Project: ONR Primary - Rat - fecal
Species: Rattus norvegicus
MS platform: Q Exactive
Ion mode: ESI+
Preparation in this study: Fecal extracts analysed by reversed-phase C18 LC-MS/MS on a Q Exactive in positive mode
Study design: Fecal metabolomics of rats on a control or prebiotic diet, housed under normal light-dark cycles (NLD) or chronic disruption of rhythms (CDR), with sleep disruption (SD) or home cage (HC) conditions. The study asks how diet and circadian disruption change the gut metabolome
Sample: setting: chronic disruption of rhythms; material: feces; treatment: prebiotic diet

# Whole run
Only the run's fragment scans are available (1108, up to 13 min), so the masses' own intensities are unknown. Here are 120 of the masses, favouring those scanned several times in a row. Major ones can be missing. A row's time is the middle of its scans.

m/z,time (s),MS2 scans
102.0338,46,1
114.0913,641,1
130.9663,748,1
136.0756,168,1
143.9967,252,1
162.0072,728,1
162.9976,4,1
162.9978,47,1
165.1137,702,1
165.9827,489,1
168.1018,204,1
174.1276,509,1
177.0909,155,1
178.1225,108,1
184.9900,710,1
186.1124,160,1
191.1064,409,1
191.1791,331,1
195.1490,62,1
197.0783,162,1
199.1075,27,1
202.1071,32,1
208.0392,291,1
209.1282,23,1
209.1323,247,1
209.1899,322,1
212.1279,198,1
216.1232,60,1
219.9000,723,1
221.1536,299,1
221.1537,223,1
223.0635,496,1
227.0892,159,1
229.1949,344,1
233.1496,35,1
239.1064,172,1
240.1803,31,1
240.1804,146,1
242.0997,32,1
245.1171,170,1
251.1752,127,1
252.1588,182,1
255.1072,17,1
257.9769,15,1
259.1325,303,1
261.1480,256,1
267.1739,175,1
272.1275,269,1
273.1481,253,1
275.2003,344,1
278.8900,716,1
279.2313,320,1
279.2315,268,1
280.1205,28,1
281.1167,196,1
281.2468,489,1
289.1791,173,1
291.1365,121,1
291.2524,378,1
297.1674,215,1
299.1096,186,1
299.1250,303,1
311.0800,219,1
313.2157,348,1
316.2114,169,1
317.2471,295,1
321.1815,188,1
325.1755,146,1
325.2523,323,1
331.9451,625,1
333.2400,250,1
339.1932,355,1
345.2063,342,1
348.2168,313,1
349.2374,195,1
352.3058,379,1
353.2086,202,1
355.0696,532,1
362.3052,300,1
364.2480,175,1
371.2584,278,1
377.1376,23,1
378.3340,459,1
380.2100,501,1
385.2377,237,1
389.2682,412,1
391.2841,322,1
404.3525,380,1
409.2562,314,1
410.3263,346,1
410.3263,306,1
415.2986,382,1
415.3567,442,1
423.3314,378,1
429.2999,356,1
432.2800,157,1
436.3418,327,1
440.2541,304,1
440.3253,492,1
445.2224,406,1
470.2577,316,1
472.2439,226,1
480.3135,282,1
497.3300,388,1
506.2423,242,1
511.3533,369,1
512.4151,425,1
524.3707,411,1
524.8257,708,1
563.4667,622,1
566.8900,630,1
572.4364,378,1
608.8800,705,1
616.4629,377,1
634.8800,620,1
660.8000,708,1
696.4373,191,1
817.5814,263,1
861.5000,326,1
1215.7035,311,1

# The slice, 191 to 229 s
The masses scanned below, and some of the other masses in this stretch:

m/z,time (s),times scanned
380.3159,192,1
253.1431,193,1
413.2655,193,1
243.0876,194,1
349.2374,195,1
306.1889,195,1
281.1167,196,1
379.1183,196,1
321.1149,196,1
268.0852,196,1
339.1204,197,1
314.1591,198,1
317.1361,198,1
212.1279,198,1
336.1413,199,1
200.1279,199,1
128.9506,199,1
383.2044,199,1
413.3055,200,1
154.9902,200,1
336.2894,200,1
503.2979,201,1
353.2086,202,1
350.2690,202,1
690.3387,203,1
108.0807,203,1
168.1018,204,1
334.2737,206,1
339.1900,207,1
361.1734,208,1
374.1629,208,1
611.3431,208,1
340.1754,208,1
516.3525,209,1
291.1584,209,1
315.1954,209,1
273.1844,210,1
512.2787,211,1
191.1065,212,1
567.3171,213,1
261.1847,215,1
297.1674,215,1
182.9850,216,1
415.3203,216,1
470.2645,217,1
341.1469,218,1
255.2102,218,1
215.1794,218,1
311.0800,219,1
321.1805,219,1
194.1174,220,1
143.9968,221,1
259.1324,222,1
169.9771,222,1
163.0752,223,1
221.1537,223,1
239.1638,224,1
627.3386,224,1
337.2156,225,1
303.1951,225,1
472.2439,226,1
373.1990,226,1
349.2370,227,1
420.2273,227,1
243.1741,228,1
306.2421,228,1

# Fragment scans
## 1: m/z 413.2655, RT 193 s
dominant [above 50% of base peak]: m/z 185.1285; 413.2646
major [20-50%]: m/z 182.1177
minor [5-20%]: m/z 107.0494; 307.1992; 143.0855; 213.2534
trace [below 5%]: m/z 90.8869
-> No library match. Candidate ion formulas, none certain: C21H37N2O6+, score 0.11. By mass alone: 143.0855 C11H11+, 107.0494 C7H7O+.

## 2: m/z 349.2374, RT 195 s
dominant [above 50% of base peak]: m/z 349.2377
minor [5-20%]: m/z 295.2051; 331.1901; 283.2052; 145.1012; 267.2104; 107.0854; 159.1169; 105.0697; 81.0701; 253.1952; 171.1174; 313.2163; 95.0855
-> Fragment formulas: 295.2051 C21H27O+, 283.2052 C20H27O+, 267.2104 C20H27+, 145.1012 C11H13+. Likely Alfadolone, CC12CC(=O)C3C(CCC4CC(O)CCC43C)C1CCC2C(=O)CO or a close isomer (C21H32O4, [M+H]+).
Structure candidates, most likely first:
Alfadolone, CC12CC(=O)C3C(CCC4CC(O)CCC43C)C1CCC2C(=O)CO as [M+H]+: 0.46
CC12CCCCC1CCC1C2C2CC3(C(O)O2)C(C(=O)CO)CCC13 as [M+H]+: 0.10
CC12CCC(O)CC1CCC1C2C(O)CC2(C)C1CCC2(O)C(=O)CO as [M+H-H2O]+: 0.08
CC(=O)C1(O)CCC2C3CCC4CC(O)CCC4(C)C3C(=O)CC21C as [M+H]+: 0.08
not listed: 0.28

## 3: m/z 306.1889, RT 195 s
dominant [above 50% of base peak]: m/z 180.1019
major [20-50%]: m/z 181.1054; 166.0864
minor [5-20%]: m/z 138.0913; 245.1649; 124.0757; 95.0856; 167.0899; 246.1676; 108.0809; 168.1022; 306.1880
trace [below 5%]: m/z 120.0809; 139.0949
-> Ion formula probably C17H25N2O3+. What was isolated is the M+1 isotope of that ion.

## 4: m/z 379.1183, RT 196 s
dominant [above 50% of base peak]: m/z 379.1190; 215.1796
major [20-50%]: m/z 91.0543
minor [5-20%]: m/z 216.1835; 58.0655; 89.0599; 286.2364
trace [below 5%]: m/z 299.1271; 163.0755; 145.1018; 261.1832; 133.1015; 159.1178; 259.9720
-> Ion C17H24NaO6S+, likely [M+Na]+ of C17H24O6S; structure open. This ion alone may not settle the call.

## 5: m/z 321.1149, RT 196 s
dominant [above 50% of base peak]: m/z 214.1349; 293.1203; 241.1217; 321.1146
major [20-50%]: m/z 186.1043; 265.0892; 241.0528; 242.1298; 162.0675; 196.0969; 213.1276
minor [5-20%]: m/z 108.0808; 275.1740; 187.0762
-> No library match. Candidate ion formulas, none certain: C17H21O4S+, score 0.36. Neutral losses: CO to 293.1203. By mass alone: 108.0808 C7H10N+.

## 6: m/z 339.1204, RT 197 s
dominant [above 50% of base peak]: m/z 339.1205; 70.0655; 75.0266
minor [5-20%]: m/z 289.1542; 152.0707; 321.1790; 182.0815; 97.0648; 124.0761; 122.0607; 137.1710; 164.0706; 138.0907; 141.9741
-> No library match. No confident formula. By mass alone: 152.0707 C8H10NO2+, 124.0761 C7H10NO+, 122.0607 C7H8NO+, 97.0648 C6H9O+, 70.0655 C4H8N+. Commonly read as 70.0655 (proline immonium), though other structures fit.

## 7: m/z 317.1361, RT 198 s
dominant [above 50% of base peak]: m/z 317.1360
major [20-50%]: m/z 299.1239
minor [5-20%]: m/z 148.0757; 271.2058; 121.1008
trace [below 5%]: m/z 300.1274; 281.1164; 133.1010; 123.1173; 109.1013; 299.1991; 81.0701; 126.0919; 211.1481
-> Assigned product ions: 133.1010 C10H13+, 123.1173 C9H15+, 121.1008 C9H13+, 109.1013 C8H13+. Ion formula probably C16H22NaO5+.

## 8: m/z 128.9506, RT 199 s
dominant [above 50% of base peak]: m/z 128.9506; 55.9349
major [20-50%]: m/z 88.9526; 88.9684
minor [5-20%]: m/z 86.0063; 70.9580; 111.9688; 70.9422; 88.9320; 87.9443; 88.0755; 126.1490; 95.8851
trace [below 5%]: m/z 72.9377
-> Reads as inorganic or metal-containing ion.

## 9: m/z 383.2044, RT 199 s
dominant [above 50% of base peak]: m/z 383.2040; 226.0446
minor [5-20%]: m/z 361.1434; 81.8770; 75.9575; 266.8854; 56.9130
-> Ion formula probably C18H32NaO7+. This scan alone may not settle the call.

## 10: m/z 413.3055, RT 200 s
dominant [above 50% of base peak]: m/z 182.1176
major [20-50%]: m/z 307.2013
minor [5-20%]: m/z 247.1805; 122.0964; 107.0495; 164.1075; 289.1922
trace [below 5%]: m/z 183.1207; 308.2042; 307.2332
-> Ion formula probably C27H41O3+. This scan alone may not settle the call. Much of the strong signal is not assigned to this ion.

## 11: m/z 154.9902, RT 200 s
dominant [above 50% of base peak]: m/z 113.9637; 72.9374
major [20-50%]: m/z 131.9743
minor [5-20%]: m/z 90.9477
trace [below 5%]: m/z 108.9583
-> Reads as inorganic or metal-containing ion.

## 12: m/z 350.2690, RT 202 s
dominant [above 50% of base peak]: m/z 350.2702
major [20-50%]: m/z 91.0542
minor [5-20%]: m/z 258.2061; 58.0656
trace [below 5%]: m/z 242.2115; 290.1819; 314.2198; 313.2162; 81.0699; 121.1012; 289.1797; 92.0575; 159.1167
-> Fragment formulas: 258.2061 C14H28NO3+, 91.0542 C7H7+. Ion C21H36NO3+, likely [M]+ of C21H36NO3; structure open.
Structure candidates for C21H36NO3 [M]+, most likely first:
C[N+](C)(CCCCCCCCCCC(O)C(=O)O)Cc1ccccc1 (in silico): 0.22
not listed: 0.78

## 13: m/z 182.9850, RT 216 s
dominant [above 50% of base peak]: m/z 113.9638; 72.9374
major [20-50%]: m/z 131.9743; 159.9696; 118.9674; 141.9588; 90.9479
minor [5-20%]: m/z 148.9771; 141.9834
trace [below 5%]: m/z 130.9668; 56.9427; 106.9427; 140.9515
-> Reads as inorganic or metal-containing ion.

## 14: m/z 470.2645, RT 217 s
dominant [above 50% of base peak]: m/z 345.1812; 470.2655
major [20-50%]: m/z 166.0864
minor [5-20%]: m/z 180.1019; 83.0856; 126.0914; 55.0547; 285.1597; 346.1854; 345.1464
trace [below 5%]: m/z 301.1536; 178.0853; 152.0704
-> Ion formula probably C26H36N3O5+. May be an in-source fragment.

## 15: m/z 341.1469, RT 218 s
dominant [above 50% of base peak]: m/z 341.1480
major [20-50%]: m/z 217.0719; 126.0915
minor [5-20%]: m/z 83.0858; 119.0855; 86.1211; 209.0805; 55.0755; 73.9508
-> Ion formula probably C17H22N2NaO4+. This scan alone may not settle the call.

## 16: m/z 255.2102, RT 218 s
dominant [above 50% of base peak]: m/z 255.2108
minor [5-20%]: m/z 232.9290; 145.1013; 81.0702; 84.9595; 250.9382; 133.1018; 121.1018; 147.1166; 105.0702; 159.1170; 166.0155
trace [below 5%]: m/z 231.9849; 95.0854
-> Fragments: 145.1013 C11H13+, 133.1018 C10H13+, 121.1018 C9H13+, 81.0702 C6H9+. The ion is C19H27+.
Structure candidates, most likely first:
Androsterone, CC12CCC3C(CCC4CC(O)CCC43C)C1CCC2=O as [M+H-2H2O]+: 0.27
CC12C=CCC1C1C(O)CC3CC(O)CCC3(C)C1CC2 as [M+H-2H2O]+: 0.18
CC12C=CCC=C1CCC1C2=CCC2(C)CCCC12 as [M+H]+: 0.04
Cetadiol, CC12CCC3C(CC=C4CC(O)CCC43C)C1CC(O)C2 as [M+H-2H2O]+: 0.03
not listed: 0.48

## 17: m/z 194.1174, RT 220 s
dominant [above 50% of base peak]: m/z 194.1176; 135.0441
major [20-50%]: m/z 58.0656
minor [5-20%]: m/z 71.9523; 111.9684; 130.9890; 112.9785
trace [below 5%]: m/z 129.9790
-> Ion C11H16NO2+, likely [M]+ of C11H16NO2; structure open.
Structure candidates for C11H16NO2 [M]+, most likely first:
(4-carboxyphenyl)methyl-trimethylazanium, C[N+](C)(C)Cc1ccc(C(=O)O)cc1: 0.48
(3-carboxyphenyl)methyl-trimethylazanium, C[N+](C)(C)Cc1cccc(C(=O)O)c1: 0.03
not listed: 0.49

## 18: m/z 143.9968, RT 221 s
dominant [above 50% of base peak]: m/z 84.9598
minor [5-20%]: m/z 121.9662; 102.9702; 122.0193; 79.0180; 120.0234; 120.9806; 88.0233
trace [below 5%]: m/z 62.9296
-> Reads as inorganic or metal-containing ion.

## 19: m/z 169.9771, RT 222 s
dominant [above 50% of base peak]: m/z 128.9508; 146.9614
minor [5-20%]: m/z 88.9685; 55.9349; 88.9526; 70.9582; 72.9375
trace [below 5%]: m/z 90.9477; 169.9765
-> Reads as inorganic or metal-containing ion.

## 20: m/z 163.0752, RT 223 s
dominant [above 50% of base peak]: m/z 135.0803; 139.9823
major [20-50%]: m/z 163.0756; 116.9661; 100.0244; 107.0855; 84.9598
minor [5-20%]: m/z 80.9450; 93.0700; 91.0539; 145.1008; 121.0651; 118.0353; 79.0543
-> The ion is C10H11O2+.

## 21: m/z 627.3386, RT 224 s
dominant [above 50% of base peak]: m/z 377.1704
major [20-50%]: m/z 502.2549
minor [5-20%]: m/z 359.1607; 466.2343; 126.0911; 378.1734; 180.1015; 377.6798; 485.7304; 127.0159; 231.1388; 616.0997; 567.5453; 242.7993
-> Assigned ions: 502.2549 C26H36N3O7+, 466.2343 C26H32N3O5+, 377.1704 C19H25N2O6+, 359.1607 C19H23N2O5+, 180.1015 C10H14NO2+, 126.0911 C7H12NO+. Ion formula probably C33H47N4O8+.

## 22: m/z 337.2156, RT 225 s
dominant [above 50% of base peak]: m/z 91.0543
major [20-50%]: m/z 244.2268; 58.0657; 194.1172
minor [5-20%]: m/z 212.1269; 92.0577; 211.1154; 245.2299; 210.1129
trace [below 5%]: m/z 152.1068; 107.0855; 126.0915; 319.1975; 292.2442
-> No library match. No confident formula. By mass alone: 91.0543 C7H7+, 58.0657 C3H8N+. Commonly read as 91.0543 (benzyl or tropylium), though other structures fit.

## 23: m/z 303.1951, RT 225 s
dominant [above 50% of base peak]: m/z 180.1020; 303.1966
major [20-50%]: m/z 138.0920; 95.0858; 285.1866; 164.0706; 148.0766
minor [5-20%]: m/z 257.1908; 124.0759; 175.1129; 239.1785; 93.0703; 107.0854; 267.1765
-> Ion formula probably C19H27O3+. This scan alone may not settle the call.

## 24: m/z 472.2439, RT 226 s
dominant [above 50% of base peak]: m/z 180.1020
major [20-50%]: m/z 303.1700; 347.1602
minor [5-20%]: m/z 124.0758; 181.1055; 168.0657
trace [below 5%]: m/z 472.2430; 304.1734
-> The ion is C25H34N3O6+. This scan alone may not settle the call.

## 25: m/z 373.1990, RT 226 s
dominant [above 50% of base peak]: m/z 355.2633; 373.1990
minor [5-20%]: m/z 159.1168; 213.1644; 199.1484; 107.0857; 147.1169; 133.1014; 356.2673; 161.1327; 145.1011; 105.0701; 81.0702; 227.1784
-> Fragments: 213.1644 C16H21+, 159.1168 C12H15+. Ion C20H30NaO5+, likely [M+Na]+ of C20H30O5; structure open.

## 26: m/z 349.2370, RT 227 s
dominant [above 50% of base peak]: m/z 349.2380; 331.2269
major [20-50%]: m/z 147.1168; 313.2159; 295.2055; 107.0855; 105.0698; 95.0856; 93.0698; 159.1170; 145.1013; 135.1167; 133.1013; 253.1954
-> Fragment formulas: 331.2269 C21H31O3+, 313.2159 C21H29O2+, 295.2055 C21H27O+, 147.1168 C11H15+, 107.0855 C8H11+, 105.0698 C8H9+. Tentatively Alfadolone, CC12CC(=O)C3C(CCC4CC(O)CCC43C)C1CCC2C(=O)CO or a related isomer (C21H32O4, [M+H]+).
Structure candidates for C21H32O4 [M+H]+, most likely first:
Alfadolone, CC12CC(=O)C3C(CCC4CC(O)CCC43C)C1CCC2C(=O)CO: 0.47
CC(=O)C1(O)CCC2C3CCC4CC(O)CCC4(C)C3C(=O)CC21C: 0.20
CC(=O)C1CCC2C3CCC4CC(O)C(O)CC4(C)C3C(=O)CC12C: 0.07
not listed: 0.26

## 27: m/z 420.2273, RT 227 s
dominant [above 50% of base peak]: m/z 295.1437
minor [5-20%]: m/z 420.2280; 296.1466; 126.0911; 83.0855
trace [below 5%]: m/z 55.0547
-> Fragment formulas: 295.1437 C18H19N2O2+, 126.0911 C7H12NO+, 83.0855 C6H11+. Ion C25H30N3O3+, likely [M+H]+ of C25H29N3O3; structure open.

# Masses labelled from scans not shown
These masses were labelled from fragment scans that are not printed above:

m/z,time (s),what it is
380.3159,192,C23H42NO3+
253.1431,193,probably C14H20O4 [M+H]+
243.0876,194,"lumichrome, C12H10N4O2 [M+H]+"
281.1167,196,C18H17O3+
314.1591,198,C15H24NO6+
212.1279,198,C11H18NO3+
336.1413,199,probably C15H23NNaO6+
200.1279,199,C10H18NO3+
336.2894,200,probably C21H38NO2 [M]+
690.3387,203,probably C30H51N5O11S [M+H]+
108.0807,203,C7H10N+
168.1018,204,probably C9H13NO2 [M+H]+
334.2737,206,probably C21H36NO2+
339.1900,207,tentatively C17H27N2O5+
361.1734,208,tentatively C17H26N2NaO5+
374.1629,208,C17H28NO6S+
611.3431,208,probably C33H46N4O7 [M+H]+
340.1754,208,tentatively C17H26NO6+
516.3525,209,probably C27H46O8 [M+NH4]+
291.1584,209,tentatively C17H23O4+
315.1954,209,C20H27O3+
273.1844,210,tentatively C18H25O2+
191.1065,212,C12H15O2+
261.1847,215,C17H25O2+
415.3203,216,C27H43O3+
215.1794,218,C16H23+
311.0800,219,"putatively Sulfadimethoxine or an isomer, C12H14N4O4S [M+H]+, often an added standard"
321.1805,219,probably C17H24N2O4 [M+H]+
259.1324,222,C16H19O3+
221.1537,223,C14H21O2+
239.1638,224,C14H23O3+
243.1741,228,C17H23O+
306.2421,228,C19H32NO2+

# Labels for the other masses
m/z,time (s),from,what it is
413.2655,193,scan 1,unlabelled
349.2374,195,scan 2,"likely Alfadolone or an isomer, C21H32O4 [M+H]+"
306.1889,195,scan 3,perhaps an isotope peak of C17H25N2O3+
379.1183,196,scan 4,probably C17H24O6S [M+Na]+
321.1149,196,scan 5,unlabelled
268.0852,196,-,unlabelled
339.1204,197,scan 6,unlabelled
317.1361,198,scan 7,tentatively C16H22NaO5+
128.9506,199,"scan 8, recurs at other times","probably an inorganic or metal-containing ion (perhaps background, or a peak's tail)"
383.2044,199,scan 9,tentatively C18H32NaO7+
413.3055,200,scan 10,tentatively C27H41O3+ (the spectrum may be mixed)
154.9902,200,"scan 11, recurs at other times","probably an inorganic or metal-containing ion (perhaps background, or a peak's tail)"
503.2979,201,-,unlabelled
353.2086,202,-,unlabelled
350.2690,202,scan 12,probably C21H36NO3 [M]+
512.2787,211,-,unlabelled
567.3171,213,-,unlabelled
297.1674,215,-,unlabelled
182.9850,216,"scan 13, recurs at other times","probably an inorganic or metal-containing ion (perhaps background, or a peak's tail)"
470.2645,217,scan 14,tentatively C26H36N3O5+
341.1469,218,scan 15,tentatively C17H22N2NaO4+
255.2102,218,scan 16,C19H27+
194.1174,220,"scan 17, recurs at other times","probably C11H16NO2 [M]+ (perhaps background, or a peak's tail)"
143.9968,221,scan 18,probably an inorganic or metal-containing ion
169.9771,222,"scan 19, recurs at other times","probably an inorganic or metal-containing ion (perhaps background, or a peak's tail)"
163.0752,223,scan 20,probably C10H11O2+
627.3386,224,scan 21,tentatively C33H47N4O8+
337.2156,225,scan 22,unlabelled
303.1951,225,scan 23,tentatively C19H27O3+
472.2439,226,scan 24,probably C25H34N3O6+
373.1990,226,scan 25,probably C20H30O5 [M+Na]+
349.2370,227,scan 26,"tentatively Alfadolone or an isomer, C21H32O4 [M+H]+"
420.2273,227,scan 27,probably C25H29N3O3 [M+H]+